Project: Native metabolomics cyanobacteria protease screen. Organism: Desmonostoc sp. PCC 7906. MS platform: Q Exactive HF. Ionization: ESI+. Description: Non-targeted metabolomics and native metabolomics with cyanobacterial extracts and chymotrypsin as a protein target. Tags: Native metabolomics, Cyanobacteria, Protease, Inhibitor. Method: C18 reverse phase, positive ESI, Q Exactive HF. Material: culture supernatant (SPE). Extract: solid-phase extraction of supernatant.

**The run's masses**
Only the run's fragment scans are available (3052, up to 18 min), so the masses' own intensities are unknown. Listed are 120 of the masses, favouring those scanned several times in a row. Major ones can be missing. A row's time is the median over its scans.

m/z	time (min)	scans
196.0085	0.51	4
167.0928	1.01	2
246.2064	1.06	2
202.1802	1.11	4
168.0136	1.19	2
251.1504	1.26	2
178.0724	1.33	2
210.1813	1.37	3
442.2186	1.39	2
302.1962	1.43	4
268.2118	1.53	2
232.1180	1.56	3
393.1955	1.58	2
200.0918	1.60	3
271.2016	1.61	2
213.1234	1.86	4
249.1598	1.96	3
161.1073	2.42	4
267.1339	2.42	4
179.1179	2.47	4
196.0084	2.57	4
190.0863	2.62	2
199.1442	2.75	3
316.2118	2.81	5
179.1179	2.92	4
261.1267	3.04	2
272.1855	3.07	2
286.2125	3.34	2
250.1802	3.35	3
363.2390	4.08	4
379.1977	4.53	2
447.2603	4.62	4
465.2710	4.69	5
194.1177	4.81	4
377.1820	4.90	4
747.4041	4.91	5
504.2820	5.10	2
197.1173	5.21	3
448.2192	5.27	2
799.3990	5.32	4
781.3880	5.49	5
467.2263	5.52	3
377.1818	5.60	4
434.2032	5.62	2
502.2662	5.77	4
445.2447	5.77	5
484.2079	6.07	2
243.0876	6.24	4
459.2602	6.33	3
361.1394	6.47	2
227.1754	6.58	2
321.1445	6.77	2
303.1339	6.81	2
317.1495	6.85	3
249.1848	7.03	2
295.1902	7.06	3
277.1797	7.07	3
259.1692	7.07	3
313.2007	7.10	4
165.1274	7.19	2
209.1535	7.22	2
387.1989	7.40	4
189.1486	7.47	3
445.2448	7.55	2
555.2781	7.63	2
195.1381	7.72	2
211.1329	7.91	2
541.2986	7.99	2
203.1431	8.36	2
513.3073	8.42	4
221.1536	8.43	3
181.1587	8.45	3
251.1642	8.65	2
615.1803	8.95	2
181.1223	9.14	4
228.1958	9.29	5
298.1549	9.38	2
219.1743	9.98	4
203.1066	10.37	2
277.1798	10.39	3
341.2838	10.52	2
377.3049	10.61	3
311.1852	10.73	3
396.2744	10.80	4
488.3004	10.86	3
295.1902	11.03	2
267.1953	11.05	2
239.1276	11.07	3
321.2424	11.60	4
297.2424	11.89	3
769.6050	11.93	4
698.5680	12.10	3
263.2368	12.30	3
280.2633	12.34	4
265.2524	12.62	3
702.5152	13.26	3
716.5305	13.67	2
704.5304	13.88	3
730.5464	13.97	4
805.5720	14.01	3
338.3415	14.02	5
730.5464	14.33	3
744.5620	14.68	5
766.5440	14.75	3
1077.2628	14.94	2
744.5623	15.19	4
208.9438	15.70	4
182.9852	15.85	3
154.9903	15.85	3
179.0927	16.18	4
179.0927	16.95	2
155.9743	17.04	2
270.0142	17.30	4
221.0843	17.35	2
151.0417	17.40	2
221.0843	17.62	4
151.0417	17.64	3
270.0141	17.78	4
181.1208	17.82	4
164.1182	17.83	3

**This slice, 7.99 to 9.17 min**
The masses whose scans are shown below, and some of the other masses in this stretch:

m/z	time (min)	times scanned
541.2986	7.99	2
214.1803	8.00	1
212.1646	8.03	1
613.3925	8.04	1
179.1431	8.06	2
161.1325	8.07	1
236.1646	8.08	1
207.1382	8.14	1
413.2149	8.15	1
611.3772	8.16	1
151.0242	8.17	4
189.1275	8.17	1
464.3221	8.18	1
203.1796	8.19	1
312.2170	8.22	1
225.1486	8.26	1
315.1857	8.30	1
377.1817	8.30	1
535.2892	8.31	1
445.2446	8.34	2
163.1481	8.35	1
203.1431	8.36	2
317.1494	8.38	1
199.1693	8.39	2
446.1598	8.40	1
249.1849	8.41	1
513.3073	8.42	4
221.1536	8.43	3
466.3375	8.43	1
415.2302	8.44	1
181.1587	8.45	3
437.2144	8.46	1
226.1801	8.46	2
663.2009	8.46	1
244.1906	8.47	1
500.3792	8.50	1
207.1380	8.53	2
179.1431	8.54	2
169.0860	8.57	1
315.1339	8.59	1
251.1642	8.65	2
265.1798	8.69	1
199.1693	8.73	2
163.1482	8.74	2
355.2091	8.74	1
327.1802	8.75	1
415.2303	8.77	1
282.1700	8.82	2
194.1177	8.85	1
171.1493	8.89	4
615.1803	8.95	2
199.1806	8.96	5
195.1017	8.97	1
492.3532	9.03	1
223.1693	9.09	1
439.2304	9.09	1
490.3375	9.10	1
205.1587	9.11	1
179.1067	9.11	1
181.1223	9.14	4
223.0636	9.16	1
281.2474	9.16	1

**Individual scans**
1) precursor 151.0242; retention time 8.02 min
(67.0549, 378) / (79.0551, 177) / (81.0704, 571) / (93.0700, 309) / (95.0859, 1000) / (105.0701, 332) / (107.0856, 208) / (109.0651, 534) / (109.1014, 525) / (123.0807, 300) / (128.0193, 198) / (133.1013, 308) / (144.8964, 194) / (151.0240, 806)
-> Unknown.

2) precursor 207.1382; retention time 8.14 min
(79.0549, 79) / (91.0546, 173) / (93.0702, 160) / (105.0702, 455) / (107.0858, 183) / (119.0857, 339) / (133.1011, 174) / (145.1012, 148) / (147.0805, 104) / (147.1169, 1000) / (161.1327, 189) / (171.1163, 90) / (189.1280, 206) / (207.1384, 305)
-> The ion is C13H19O2+.
Assigned peaks:
  79.0549: C6H7+ (C7H12O2 lost)
  91.0546: C7H7+ (C6H12O2 lost)
  93.0702: C7H9+ (C6H10O2 lost)
  105.0702: C8H9+ (C5H10O2 lost)
  107.0858: C8H11+ (C5H8O2 lost)
  119.0857: C9H11+ (C4H8O2 lost)
  133.1011: C10H13+ (C3H6O2 lost)
  145.1012: C11H13+ (C2H6O2 lost)
  147.0805: C10H11O+ (C3H8O lost)
  147.1169: C11H15+ (C2H4O2 lost)
  161.1327: C12H17+ (CH2O2 lost)
  189.1280: C13H17O+ (H2O lost)
  207.1384: C13H19O2+ precursor

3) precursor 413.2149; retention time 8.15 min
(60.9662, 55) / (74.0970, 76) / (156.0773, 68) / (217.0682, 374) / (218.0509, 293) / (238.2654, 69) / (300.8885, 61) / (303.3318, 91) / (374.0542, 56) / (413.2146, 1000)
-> Small ions: 156.0773 C6H10N3O2+, 74.0970 C4H12N+.

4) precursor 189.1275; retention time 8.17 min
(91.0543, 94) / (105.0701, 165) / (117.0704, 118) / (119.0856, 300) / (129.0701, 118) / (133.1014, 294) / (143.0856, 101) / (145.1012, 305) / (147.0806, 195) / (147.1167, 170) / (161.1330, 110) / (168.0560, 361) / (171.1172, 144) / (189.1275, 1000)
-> The ion is C13H17O+.
Assigned peaks:
  91.0543: C7H7+ (C6H10O lost)
  105.0701: C8H9+ (C5H8O lost)
  117.0704: C9H9+ (C4H8O lost)
  119.0856: C9H11+ (C4H6O lost)
  129.0701: C10H9+ (C3H8O lost)
  133.1014: C10H13+ (C3H4O lost)
  143.0856: C11H11+ (C2H6O lost)
  145.1012: C11H13+ (C2H4O lost)
  147.0806: C10H11O+ (C3H6 lost)
  147.1167: C11H15+ (C2H2O lost)
  161.1330: C12H17+ (CO lost)
  171.1172: C13H15+ (H2O lost)
  189.1275: C13H17O+ precursor

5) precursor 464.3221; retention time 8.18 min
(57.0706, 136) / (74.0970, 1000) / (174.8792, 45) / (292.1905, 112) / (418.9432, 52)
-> Small ions: 74.0970 C4H12N+. Tentative formulas, best first: C23H46NO8+, score 0.26.

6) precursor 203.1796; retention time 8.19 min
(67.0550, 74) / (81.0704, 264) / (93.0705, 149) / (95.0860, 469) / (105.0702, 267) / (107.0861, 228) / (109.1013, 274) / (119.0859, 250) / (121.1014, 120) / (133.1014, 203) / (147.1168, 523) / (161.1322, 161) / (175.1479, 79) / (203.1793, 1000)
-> The ion is C15H23+.
Assigned peaks:
  67.0550: C5H7+ (C10H16 lost)
  81.0704: C6H9+ (C9H14 lost)
  93.0705: C7H9+ (C8H14 lost)
  95.0860: C7H11+ (C8H12 lost)
  105.0702: C8H9+ (C7H14 lost)
  107.0861: C8H11+ (C7H12 lost)
  109.1013: C8H13+ (C7H10 lost)
  119.0859: C9H11+ (C6H12 lost)
  121.1014: C9H13+ (C6H10 lost)
  133.1014: C10H13+ (C5H10 lost)
  147.1168: C11H15+ (C4H8 lost)
  161.1322: C12H17+ (C3H6 lost)
  175.1479: C13H19+ (C2H4 lost)
  203.1793: C15H23+ precursor

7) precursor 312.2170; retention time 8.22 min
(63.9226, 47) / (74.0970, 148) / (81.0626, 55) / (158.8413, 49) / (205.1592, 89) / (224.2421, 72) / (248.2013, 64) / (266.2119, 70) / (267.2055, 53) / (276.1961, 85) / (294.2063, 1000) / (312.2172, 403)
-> C17H30NO4+; most likely C17H29NO4 as [M+H]+. No structure assigned.
Assigned peaks:
  74.0970: C4H12N+
  205.1592: C14H21O+ (C3H9NO3 lost)
  248.2013: C16H26NO+ (CH2O2 + H2O lost)
  266.2119: C16H28NO2+ (CH2O2 lost)
  276.1961: C17H26NO2+ (2 H2O lost)
  294.2063: C17H28NO3+ (H2O lost)
  312.2172: C17H30NO4+ precursor

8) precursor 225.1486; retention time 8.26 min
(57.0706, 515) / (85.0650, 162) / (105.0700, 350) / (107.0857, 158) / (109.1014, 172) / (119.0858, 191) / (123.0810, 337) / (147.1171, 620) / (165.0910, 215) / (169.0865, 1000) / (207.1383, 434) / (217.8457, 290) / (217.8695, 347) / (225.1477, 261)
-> C13H21O3+; most likely C13H20O3 as [M+H]+. No structure assigned.
Possible structures for C13H20O3 [M+H]+ (probability):
  Cadopherone D, CCC(C)C1=C2C(=O)OCC2C(C)C(C)O1 (13%)
  not listed (87%)
Assigned peaks:
  57.0706: C4H9+ (C9H12O3 lost)
  85.0650: C5H9O+ (C8H12O2 lost)
  105.0700: C8H9+ (C5H12O3 lost)
  107.0857: C8H11+ (C5H10O3 lost)
  109.1014: C8H13+ (C5H8O3 lost)
  119.0858: C9H11+ (C4H10O3 lost)
  123.0810: C8H11O+ (C5H10O2 lost)
  147.1171: C11H15+ (C2H6O3 lost)
  165.0910: C10H13O2+ (C3H8O lost)
  169.0865: C9H13O3+ (C4H8 lost)
  207.1383: C13H19O2+ (H2O lost)
  225.1477: C13H21O3+ precursor

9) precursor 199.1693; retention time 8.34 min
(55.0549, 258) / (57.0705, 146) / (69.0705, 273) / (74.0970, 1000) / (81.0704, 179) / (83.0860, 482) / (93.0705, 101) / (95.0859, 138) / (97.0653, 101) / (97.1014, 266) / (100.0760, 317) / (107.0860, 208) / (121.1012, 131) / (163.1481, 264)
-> The ion is C12H23O2+. Possibly formed in the source.
Assigned peaks:
  55.0549: C4H7+ (C8H16O2 lost)
  57.0705: C4H9+ (C8H14O2 lost)
  69.0705: C5H9+ (C7H14O2 lost)
  81.0704: C6H9+ (C6H14O2 lost)
  83.0860: C6H11+ (C6H12O2 lost)
  93.0705: C7H9+
  95.0859: C7H11+ (C5H12O2 lost)
  97.0653: C6H9O+ (C6H14O lost)
  97.1014: C7H13+ (C5H10O2 lost)
  107.0860: C8H11+
  121.1012: C9H13+
  163.1481: C12H19+ (2 H2O lost)

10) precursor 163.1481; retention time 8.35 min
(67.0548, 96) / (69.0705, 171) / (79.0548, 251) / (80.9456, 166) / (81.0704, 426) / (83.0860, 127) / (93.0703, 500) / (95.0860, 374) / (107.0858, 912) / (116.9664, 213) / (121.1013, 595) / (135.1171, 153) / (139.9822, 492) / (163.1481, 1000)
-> The ion is C12H19+.
Assigned peaks:
  67.0548: C5H7+ (C7H12 lost)
  69.0705: C5H9+ (C7H10 lost)
  79.0548: C6H7+ (C6H12 lost)
  81.0704: C6H9+ (C6H10 lost)
  83.0860: C6H11+ (C6H8 lost)
  93.0703: C7H9+ (C5H10 lost)
  95.0860: C7H11+ (C5H8 lost)
  107.0858: C8H11+ (C4H8 lost)
  121.1013: C9H13+ (C3H6 lost)
  135.1171: C10H15+ (C2H4 lost)
  163.1481: C12H19+ precursor

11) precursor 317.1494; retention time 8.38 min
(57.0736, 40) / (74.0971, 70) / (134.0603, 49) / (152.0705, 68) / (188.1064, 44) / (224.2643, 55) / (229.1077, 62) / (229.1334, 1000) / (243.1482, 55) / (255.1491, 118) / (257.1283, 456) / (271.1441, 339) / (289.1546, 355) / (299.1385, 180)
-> C17H21N2O4+; most likely C17H20N2O4 as [M+H]+. No structure assigned. Class: Tetrapyrroles and derivatives.
Possible structures for C17H20N2O4 [M+H]+ (probability):
  CCC1=C(C)C(=O)NC1=Cc1[nH]c(C=O)c(CCC(=O)O)c1C (in silico) (11%)
  CCC1=C(C)C(=Cc2[nH]c(C=O)c(CCC(=O)O)c2C)NC1=O (in silico) (5%)
  not listed (84%)
Assigned peaks:
  74.0971: C4H12N+
  134.0603: C8H8NO+ (C9H13NO3 lost)
  152.0705: C8H10NO2+ (C9H11NO2 lost)
  229.1334: C14H17N2O+ (C3H4O3 lost)
  255.1491: C16H19N2O+ (CH2O3 lost)
  257.1283: C15H17N2O2+ (C2H4O2 lost)
  271.1441: C16H19N2O2+ (CH2O2 lost)
  289.1546: C16H21N2O3+ (CO lost)

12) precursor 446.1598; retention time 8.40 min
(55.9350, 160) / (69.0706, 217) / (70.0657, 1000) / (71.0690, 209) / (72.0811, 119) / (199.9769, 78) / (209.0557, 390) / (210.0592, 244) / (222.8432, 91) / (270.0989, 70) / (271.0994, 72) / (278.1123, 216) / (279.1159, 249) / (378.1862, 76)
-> Small ions: 72.0811 C4H10N+, 70.0657 C4H8N+, 69.0706 C5H9+. Possible markers: 70.0657 (proline immonium).

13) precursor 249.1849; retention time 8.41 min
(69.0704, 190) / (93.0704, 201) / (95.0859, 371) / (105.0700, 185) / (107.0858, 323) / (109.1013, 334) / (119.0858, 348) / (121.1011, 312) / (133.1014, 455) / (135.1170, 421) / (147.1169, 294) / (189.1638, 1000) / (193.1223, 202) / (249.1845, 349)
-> The ion is C16H25O2+.
Assigned peaks:
  69.0704: C5H9+ (C11H16O2 lost)
  93.0704: C7H9+ (C9H16O2 lost)
  95.0859: C7H11+ (C9H14O2 lost)
  105.0700: C8H9+ (C8H16O2 lost)
  107.0858: C8H11+ (C8H14O2 lost)
  109.1013: C8H13+ (C8H12O2 lost)
  119.0858: C9H11+ (C7H14O2 lost)
  121.1011: C9H13+ (C7H12O2 lost)
  133.1014: C10H13+ (C6H12O2 lost)
  135.1170: C10H15+ (C6H10O2 lost)
  147.1169: C11H15+ (C5H10O2 lost)
  189.1638: C14H21+ (C2H4O2 lost)
  193.1223: C12H17O2+ (C4H8 lost)
  249.1845: C16H25O2+ precursor

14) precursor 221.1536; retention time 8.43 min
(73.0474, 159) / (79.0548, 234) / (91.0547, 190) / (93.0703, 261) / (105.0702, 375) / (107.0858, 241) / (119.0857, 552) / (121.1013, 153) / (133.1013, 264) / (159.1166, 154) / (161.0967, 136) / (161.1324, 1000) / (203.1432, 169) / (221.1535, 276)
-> C14H21O2+; most likely C14H20O2 as [M+H]+. No structure assigned.
Assigned peaks:
  79.0548: C6H7+ (C8H14O2 lost)
  91.0547: C7H7+ (C7H14O2 lost)
  93.0703: C7H9+ (C7H12O2 lost)
  105.0702: C8H9+ (C6H12O2 lost)
  107.0858: C8H11+ (C6H10O2 lost)
  119.0857: C9H11+ (C5H10O2 lost)
  121.1013: C9H13+ (C5H8O2 lost)
  133.1013: C10H13+ (C4H8O2 lost)
  159.1166: C12H15+ (C2H6O2 lost)
  161.0967: C11H13O+ (C3H8O lost)
  161.1324: C12H17+ (C2H4O2 lost)
  203.1432: C14H19O+ (H2O lost)
  221.1535: C14H21O2+ precursor

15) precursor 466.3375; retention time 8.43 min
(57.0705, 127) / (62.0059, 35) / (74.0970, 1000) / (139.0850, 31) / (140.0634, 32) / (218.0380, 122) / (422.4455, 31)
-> Small ions: 74.0970 C4H12N+, 57.0705 C4H9+. Tentative formulas, best first: C23H48NO8+, score 0.53.

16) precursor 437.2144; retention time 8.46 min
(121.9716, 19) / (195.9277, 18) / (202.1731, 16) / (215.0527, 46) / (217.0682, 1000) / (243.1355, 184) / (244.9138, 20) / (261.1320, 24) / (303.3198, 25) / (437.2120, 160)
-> Tentative formulas, best first: C21H34NaO8+, score 0.59. The first would be C21H34O8 as [M+Na]+. Under C21H34NaO8+: fragments: 243.1355 C14H20NaO2+, 217.0682 C7H14NaO6+, 215.0527 C7H12NaO6+.

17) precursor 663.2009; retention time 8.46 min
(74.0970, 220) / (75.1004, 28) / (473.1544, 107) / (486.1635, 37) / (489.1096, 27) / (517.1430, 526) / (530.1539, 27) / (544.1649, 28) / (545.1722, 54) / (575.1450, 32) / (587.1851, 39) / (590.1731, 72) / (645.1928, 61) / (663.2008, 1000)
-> Precursor ion composition C28H34F3N2O13+; no structure assigned.
Assigned peaks:
  74.0970: C4H12N+
  473.1544: C21H24F3N2O7+ (C7H10O6 lost)
  587.1851: C26H30F3N2O10+ (C2H4O3 lost)
  645.1928: C28H32F3N2O12+ (H2O lost)
  663.2008: C28H34F3N2O13+ precursor

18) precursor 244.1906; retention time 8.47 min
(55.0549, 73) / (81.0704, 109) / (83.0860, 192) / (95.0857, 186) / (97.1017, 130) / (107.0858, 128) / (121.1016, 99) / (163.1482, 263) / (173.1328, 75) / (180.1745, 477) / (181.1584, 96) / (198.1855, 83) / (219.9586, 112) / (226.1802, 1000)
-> C13H26NO3+; most likely C13H25NO3 as [M+H]+. No structure assigned. Class: Fatty Acyls.
Possible structures for C13H25NO3 [M+H]+ (probability):
  13-amino-13-oxotridecanoic acid, NC(=O)CCCCCCCCCCCC(=O)O (in silico) (21%)
  not listed (79%)
Assigned peaks:
  55.0549: C4H7+ (C9H19NO3 lost)
  81.0704: C6H9+ (C7H17NO3 lost)
  83.0860: C6H11+ (C7H15NO3 lost)
  95.0857: C7H11+ (C6H15NO3 lost)
  97.1017: C7H13+ (C6H13NO3 lost)
  107.0858: C8H11+
  121.1016: C9H13+
  163.1482: C12H19+
  173.1328: C13H17+
  180.1745: C12H22N+ (CH2O2 + H2O lost)
  181.1584: C12H21O+ (CH5NO2 lost)
  198.1855: C12H24NO+ (CH2O2 lost)
  226.1802: C13H24NO2+ (H2O lost)

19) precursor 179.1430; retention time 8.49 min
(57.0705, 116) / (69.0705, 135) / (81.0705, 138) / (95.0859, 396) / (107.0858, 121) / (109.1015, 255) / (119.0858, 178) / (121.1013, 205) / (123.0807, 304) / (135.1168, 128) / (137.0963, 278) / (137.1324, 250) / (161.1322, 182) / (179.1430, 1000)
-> The ion is C12H19O+.
Assigned peaks:
  57.0705: C4H9+ (C8H10O lost)
  69.0705: C5H9+ (C7H10O lost)
  81.0705: C6H9+ (C6H10O lost)
  95.0859: C7H11+ (C5H8O lost)
  107.0858: C8H11+ (C4H8O lost)
  109.1015: C8H13+ (C4H6O lost)
  119.0858: C9H11+ (C3H8O lost)
  121.1013: C9H13+ (C3H6O lost)
  123.0807: C8H11O+ (C4H8 lost)
  135.1168: C10H15+ (C2H4O lost)
  137.0963: C9H13O+ (C3H6 lost)
  137.1324: C10H17+ (C2H2O lost)
  161.1322: C12H17+ (H2O lost)
  179.1430: C12H19O+ precursor

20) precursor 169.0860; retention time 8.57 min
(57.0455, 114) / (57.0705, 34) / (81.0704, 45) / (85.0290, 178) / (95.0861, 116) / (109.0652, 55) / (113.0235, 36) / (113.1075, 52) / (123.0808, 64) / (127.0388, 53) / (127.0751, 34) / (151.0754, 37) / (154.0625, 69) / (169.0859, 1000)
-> C9H13O3+; most likely C9H12O3 as [M+H]+. No structure assigned.
Possible structures for C9H12O3 [M+H]+ (probability):
  2-tert-butyl-3-hydroxypyran-4-one, CC(C)(C)c1occc(=O)c1O (9%)
  2-tert-butyl-5-hydroxypyran-4-one, CC(C)(C)c1cc(=O)c(O)co1 (6%)
  5-hydroxy-2-(2-methylpropyl)pyran-4-one, CC(C)Cc1cc(=O)c(O)co1 (5%)
  not listed (80%)
Assigned peaks:
  57.0705: C4H9+ (C5H4O3 lost)
  81.0704: C6H9+ (C3H4O3 lost)
  85.0290: C4H5O2+ (C5H8O lost)
  95.0861: C7H11+ (C2H2O3 lost)
  109.0652: C7H9O+ (C2H4O2 lost)
  113.0235: C5H5O3+ (C4H8 lost)
  123.0808: C8H11O+ (CH2O2 lost)
  127.0388: C6H7O3+ (C3H6 lost)
  127.0751: C7H11O2+ (C2H2O lost)
  151.0754: C9H11O2+ (H2O lost)
  154.0625: C8H10O3+•
  169.0859: C9H13O3+ precursor

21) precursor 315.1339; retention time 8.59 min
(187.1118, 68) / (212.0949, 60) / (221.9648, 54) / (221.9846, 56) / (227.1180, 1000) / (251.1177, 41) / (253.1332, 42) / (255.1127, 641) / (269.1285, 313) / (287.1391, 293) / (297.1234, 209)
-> Tentatively C=CC1=C(C)C(=O)NC1=Cc1[nH]c(C=O)c(CCC(=O)O)c1C or a related isomer (C17H18N2O4, [M+H]+). Class: Tetrapyrroles and derivatives.
Possible structures for C17H18N2O4 [M+H]+ (probability):
  C=CC1=C(C)C(=O)NC1=Cc1[nH]c(C=O)c(CCC(=O)O)c1C (23%)
  C=CC1=C(C)C(=Cc2[nH]c(C=O)c(CCC(=O)O)c2C)NC1=O (23%)
  not listed (54%)
Assigned peaks:
  187.1118: C13H15O+ (C4H4N2O3 lost)
  227.1180: C14H15N2O+ (C3H4O3 lost)
  251.1177: C16H15N2O+ (CH2O2 + H2O lost)
  255.1127: C15H15N2O2+ (C2H4O2 lost)
  269.1285: C16H17N2O2+ (CH2O2 lost)
  287.1391: C16H19N2O3+ (CO lost)
  297.1234: C17H17N2O3+ (H2O lost)

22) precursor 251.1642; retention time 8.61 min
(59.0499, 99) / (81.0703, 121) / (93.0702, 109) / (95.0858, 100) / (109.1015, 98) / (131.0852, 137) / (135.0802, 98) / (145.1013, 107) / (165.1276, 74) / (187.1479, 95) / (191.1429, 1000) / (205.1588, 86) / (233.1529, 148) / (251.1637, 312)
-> The ion is C15H23O3+.
Assigned peaks:
  59.0499: C3H7O+ (C12H16O2 lost)
  81.0703: C6H9+ (C9H14O3 lost)
  93.0702: C7H9+ (C8H14O3 lost)
  95.0858: C7H11+ (C8H12O3 lost)
  109.1015: C8H13+ (C7H10O3 lost)
  131.0852: C10H11+ (C5H12O3 lost)
  135.0802: C9H11O+ (C6H12O2 lost)
  145.1013: C11H13+ (C4H10O3 lost)
  165.1276: C11H17O+ (C4H6O2 lost)
  187.1479: C14H19+ (CH2O2 + H2O lost)
  191.1429: C13H19O+ (C2H4O2 lost)
  205.1588: C14H21O+ (CH2O2 lost)
  251.1637: C15H23O3+ precursor

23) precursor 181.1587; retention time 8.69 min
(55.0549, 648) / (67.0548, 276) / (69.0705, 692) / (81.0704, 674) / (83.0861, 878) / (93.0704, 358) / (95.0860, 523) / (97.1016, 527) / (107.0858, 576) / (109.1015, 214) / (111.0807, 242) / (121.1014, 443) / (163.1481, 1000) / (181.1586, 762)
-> The ion is C12H21O+.
Assigned peaks:
  55.0549: C4H7+ (C8H14O lost)
  67.0548: C5H7+ (C7H14O lost)
  69.0705: C5H9+ (C7H12O lost)
  81.0704: C6H9+ (C6H12O lost)
  83.0861: C6H11+ (C6H10O lost)
  93.0704: C7H9+ (C5H12O lost)
  95.0860: C7H11+ (C5H10O lost)
  97.1016: C7H13+ (C5H8O lost)
  107.0858: C8H11+ (C4H10O lost)
  109.1015: C8H13+ (C4H8O lost)
  111.0807: C7H11O+ (C5H10 lost)
  121.1014: C9H13+ (C3H8O lost)
  163.1481: C12H19+ (H2O lost)
  181.1586: C12H21O+ precursor

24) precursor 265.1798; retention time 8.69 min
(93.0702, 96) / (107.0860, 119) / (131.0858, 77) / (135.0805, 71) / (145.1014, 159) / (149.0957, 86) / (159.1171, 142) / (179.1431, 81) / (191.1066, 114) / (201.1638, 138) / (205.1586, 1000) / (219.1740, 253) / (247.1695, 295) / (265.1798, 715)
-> The ion is C16H25O3+.
Assigned peaks:
  93.0702: C7H9+ (C9H16O3 lost)
  107.0860: C8H11+ (C8H14O3 lost)
  131.0858: C10H11+ (C6H14O3 lost)
  135.0805: C9H11O+ (C7H14O2 lost)
  145.1014: C11H13+ (C5H12O3 lost)
  149.0957: C10H13O+ (C6H12O2 lost)
  159.1171: C12H15+ (C4H10O3 lost)
  179.1431: C12H19O+ (C4H6O2 lost)
  191.1066: C12H15O2+ (C4H10O lost)
  201.1638: C15H21+ (CH2O2 + H2O lost)
  205.1586: C14H21O+ (C2H4O2 lost)
  219.1740: C15H23O+ (CH2O2 lost)
  247.1695: C16H23O2+ (H2O lost)
  265.1798: C16H25O3+ precursor

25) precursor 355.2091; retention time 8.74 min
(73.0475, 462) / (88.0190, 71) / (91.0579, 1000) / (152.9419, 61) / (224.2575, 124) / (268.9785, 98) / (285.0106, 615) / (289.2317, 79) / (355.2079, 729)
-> Likely siloxane background ion.

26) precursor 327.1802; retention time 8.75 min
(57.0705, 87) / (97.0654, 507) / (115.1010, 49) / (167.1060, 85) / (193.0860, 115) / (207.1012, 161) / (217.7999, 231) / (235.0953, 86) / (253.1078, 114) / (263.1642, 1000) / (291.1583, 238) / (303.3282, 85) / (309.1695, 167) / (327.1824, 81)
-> The ion is C17H27O6+.
Assigned peaks:
  57.0705: C4H9+
  97.0654: C6H9O+
  193.0860: C11H13O3+ (C6H14O3 lost)
  207.1012: C12H15O3+ (C5H12O3 lost)
  253.1078: C13H17O5+ (C4H10O lost)
  263.1642: C16H23O3+ (CH2O2 + H2O lost)
  309.1695: C17H25O5+ (H2O lost)
  327.1824: C17H27O6+ precursor

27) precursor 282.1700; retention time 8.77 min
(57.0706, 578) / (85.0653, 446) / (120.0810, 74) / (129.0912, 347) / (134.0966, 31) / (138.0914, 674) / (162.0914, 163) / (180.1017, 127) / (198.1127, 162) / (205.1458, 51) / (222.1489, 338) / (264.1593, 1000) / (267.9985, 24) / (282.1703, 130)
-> C15H24NO4+; most likely C15H23NO4 as [M+H]+. No structure assigned.
Assigned peaks:
  57.0706: C4H9+
  85.0653: C5H9O+ (C10H15NO3 lost)
  120.0810: C8H10N+ (C7H14O4 lost)
  129.0912: C7H13O2+ (C8H11NO2 lost)
  138.0914: C8H12NO+ (C7H12O3 lost)
  162.0914: C10H12NO+ (C5H12O3 lost)
  180.1017: C10H14NO2+ (C5H10O2 lost)
  198.1127: C10H16NO3+ (C5H8O lost)
  222.1489: C13H20NO2+ (C2H4O2 lost)
  264.1593: C15H22NO3+ (H2O lost)
  282.1703: C15H24NO4+ precursor

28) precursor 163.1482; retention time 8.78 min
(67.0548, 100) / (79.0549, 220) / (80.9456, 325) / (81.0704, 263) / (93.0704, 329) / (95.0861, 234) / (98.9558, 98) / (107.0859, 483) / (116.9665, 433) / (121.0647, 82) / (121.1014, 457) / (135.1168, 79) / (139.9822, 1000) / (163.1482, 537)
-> The ion is C12H19+.
Assigned peaks:
  67.0548: C5H7+ (C7H12 lost)
  79.0549: C6H7+ (C6H12 lost)
  81.0704: C6H9+ (C6H10 lost)
  93.0704: C7H9+ (C5H10 lost)
  95.0861: C7H11+ (C5H8 lost)
  107.0859: C8H11+ (C4H8 lost)
  121.1014: C9H13+ (C3H6 lost)
  135.1168: C10H15+ (C2H4 lost)
  163.1482: C12H19+ precursor

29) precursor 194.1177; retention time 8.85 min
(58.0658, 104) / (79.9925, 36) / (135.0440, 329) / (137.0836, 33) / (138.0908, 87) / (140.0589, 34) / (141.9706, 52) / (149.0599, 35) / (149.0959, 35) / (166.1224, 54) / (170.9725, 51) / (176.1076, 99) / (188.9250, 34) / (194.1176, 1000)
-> C11H16NO2+; most likely C11H15NO2 as [M+H]+. No structure assigned.
Assigned peaks:
  58.0658: C3H8N+ (C8H8O2 lost)
  135.0440: C8H7O2+ (C3H9N lost)
  137.0836: C8H11NO+•
  138.0908: C8H12NO+ (C3H4O lost)
  149.0599: C9H9O2+ (C2H7N lost)
  149.0959: C10H13O+ (CH3NO lost)
  166.1224: C10H16NO+ (CO lost)
  176.1076: C11H14NO+ (H2O lost)
  194.1176: C11H16NO2+ precursor

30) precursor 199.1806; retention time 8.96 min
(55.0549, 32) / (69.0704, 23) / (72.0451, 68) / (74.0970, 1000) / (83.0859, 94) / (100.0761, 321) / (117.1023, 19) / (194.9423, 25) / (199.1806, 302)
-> C11H23N2O+; most likely C11H22N2O as [M+H]+. No structure assigned. Class: Organic carbonic acids and derivatives.
Possible structures for C11H22N2O [M+H]+ (probability):
  3-cyclohexyl-1,1-diethylurea, CCN(CC)C(=O)NC1CCCCC1 (20%)
  not listed (80%)
Assigned peaks:
  72.0451: C3H6NO+ (C8H17N lost)
  74.0970: C4H12N+ (C7H11NO lost)
  83.0859: C6H11+ (C5H12N2O lost)
  100.0761: C5H10NO+ (C6H13N lost)
  199.1806: C11H23N2O+ precursor

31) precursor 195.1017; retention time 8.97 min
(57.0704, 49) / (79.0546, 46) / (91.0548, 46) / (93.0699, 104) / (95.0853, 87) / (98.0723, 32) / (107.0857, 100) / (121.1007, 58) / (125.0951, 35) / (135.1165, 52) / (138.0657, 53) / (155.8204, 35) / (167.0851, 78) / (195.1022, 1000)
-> The ion is C11H15O3+.
Assigned peaks:
  57.0704: C4H9+ (C7H6O3 lost)
  79.0546: C6H7+ (C5H8O3 lost)
  91.0548: C7H7+ (C4H8O3 lost)
  93.0699: C7H9+ (C4H6O3 lost)
  95.0853: C7H11+ (C4H4O3 lost)
  107.0857: C8H11+ (C3H4O3 lost)
  121.1007: C9H13+ (C2H2O3 lost)
  195.1022: C11H15O3+ precursor

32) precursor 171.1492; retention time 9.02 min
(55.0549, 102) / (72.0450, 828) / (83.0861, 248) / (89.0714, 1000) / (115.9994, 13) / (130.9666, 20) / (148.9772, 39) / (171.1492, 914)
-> C9H19N2O+; most likely C9H18N2O as [M+H]+. No structure assigned.
Possible structures for C9H18N2O [M+H]+ (probability):
  3-Cyclohexyl-1,1-dimethylurea, CN(C)C(=O)NC1CCCCC1 (28%)
  not listed (72%)
Assigned peaks:
  55.0549: C4H7+ (C5H12N2O lost)
  72.0450: C3H6NO+ (C6H13N lost)
  83.0861: C6H11+ (C3H8N2O lost)
  89.0714: C3H9N2O+ (C6H10 lost)
  171.1492: C9H19N2O+ precursor

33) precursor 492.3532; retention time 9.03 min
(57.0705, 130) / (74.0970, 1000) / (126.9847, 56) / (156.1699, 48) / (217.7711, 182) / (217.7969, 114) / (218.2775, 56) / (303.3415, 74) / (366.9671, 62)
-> Small ions: 74.0970 C4H12N+, 57.0705 C4H9+. Tentative formulas, best first: C25H50NO8+, score 0.38.

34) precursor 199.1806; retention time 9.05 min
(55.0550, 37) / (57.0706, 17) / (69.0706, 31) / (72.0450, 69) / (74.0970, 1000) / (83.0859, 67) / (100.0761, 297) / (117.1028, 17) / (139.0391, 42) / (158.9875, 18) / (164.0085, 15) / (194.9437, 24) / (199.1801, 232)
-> C11H23N2O+; most likely C11H22N2O as [M+H]+. No structure assigned.
Possible structures for C11H22N2O [M+H]+ (probability):
  3-cyclohexyl-1,1-diethylurea, CCN(CC)C(=O)NC1CCCCC1 (20%)
  not listed (80%)
Assigned peaks:
  72.0450: C3H6NO+ (C8H17N lost)
  74.0970: C4H12N+ (C7H11NO lost)
  83.0859: C6H11+ (C5H12N2O lost)
  100.0761: C5H10NO+ (C6H13N lost)
  199.1801: C11H23N2O+ precursor

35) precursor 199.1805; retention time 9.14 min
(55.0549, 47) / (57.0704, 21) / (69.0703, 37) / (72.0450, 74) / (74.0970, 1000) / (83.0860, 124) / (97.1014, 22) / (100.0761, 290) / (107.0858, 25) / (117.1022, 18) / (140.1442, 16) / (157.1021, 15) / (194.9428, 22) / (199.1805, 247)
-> C11H23N2O+; most likely C11H22N2O as [M+H]+. No structure assigned. Class: Organic carbonic acids and derivatives.
Possible structures for C11H22N2O [M+H]+ (probability):
  3-cyclohexyl-1,1-diethylurea, CCN(CC)C(=O)NC1CCCCC1 (20%)
  not listed (80%)
Assigned peaks:
  55.0549: C4H7+ (C7H16N2O lost)
  72.0450: C3H6NO+ (C8H17N lost)
  74.0970: C4H12N+ (C7H11NO lost)
  83.0860: C6H11+ (C5H12N2O lost)
  100.0761: C5H10NO+ (C6H13N lost)
  199.1805: C11H23N2O+ precursor

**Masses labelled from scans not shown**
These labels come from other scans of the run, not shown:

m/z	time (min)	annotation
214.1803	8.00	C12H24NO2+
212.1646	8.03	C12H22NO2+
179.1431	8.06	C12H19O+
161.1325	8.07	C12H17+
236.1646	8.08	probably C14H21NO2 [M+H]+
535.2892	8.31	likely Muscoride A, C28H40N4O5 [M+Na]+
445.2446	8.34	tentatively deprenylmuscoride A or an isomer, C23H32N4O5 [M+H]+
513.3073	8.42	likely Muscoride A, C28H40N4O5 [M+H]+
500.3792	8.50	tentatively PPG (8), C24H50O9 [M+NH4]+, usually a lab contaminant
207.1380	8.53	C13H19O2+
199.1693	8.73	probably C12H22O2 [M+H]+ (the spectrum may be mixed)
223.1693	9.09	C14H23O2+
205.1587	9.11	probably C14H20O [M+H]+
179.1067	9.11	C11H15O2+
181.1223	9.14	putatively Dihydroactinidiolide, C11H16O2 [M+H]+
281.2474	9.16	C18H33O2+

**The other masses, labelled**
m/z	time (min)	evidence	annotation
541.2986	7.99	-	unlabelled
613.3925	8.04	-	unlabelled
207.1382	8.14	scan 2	C13H19O2+
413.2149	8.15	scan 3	unlabelled
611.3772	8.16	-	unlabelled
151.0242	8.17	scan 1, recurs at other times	unlabelled (perhaps background, or a peak's tail)
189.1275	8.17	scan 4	C13H17O+
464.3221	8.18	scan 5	unlabelled
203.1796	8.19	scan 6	C15H23+
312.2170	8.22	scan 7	probably C17H29NO4 [M+H]+
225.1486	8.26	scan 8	probably C13H20O3 [M+H]+
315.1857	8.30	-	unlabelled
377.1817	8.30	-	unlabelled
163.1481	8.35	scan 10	C12H19+
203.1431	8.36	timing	probably [M+H-H2O]+ of the molecule that gives 221.1536 (C14H20O2)
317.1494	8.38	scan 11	probably C17H20N2O4 [M+H]+
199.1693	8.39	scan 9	C12H23O2+
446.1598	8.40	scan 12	unlabelled
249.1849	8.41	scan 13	C16H25O2+
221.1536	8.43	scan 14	probably C14H20O2 [M+H]+
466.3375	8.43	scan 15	unlabelled
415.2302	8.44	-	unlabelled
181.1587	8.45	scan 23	C12H21O+
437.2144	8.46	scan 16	unlabelled
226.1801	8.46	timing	probably [M+H-H2O]+ of the molecule that gives 244.1906 (C13H25NO3)
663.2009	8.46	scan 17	C28H34F3N2O13+
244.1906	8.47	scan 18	probably C13H25NO3 [M+H]+
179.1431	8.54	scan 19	C12H19O+
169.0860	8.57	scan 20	probably C9H12O3 [M+H]+
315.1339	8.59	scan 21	tentatively C=CC1=C(C)C(=O)NC1=Cc1[nH]c(C=O)c(CCC(=O)O)c1C or an isomer, C17H18N2O4 [M+H]+
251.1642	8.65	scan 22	C15H23O3+
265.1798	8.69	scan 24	C16H25O3+
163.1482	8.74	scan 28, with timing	probably [M+H-2H2O]+ of the molecule that gives 199.1693 (C12H22O2)
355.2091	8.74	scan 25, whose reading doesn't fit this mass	unlabelled
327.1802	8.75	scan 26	C17H27O6+
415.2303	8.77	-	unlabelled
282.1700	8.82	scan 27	probably C15H23NO4 [M+H]+
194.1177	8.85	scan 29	probably C11H15NO2 [M+H]+
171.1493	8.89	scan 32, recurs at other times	probably C9H18N2O [M+H]+ (perhaps background, or a peak's tail)
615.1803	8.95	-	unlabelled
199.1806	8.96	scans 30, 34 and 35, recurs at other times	probably C11H22N2O [M+H]+ (perhaps background, or a peak's tail)
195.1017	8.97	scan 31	C11H15O3+
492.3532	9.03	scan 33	unlabelled
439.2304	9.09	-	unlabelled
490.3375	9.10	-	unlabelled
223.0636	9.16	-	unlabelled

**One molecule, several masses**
- At 8.43 min, 2 masses probably come from one molecule, C14H20O2: 221.1536 [M+H]+ and 203.1431 [M+H-H2O]+.
- At 8.47 min, 2 masses probably come from one molecule, C13H25NO3: 244.1906 [M+H]+ and 226.1801 [M+H-H2O]+.
- At 8.73 min, 2 masses probably come from one molecule, C12H22O2: 199.1693 [M+H]+ and 163.1482 [M+H-2H2O]+.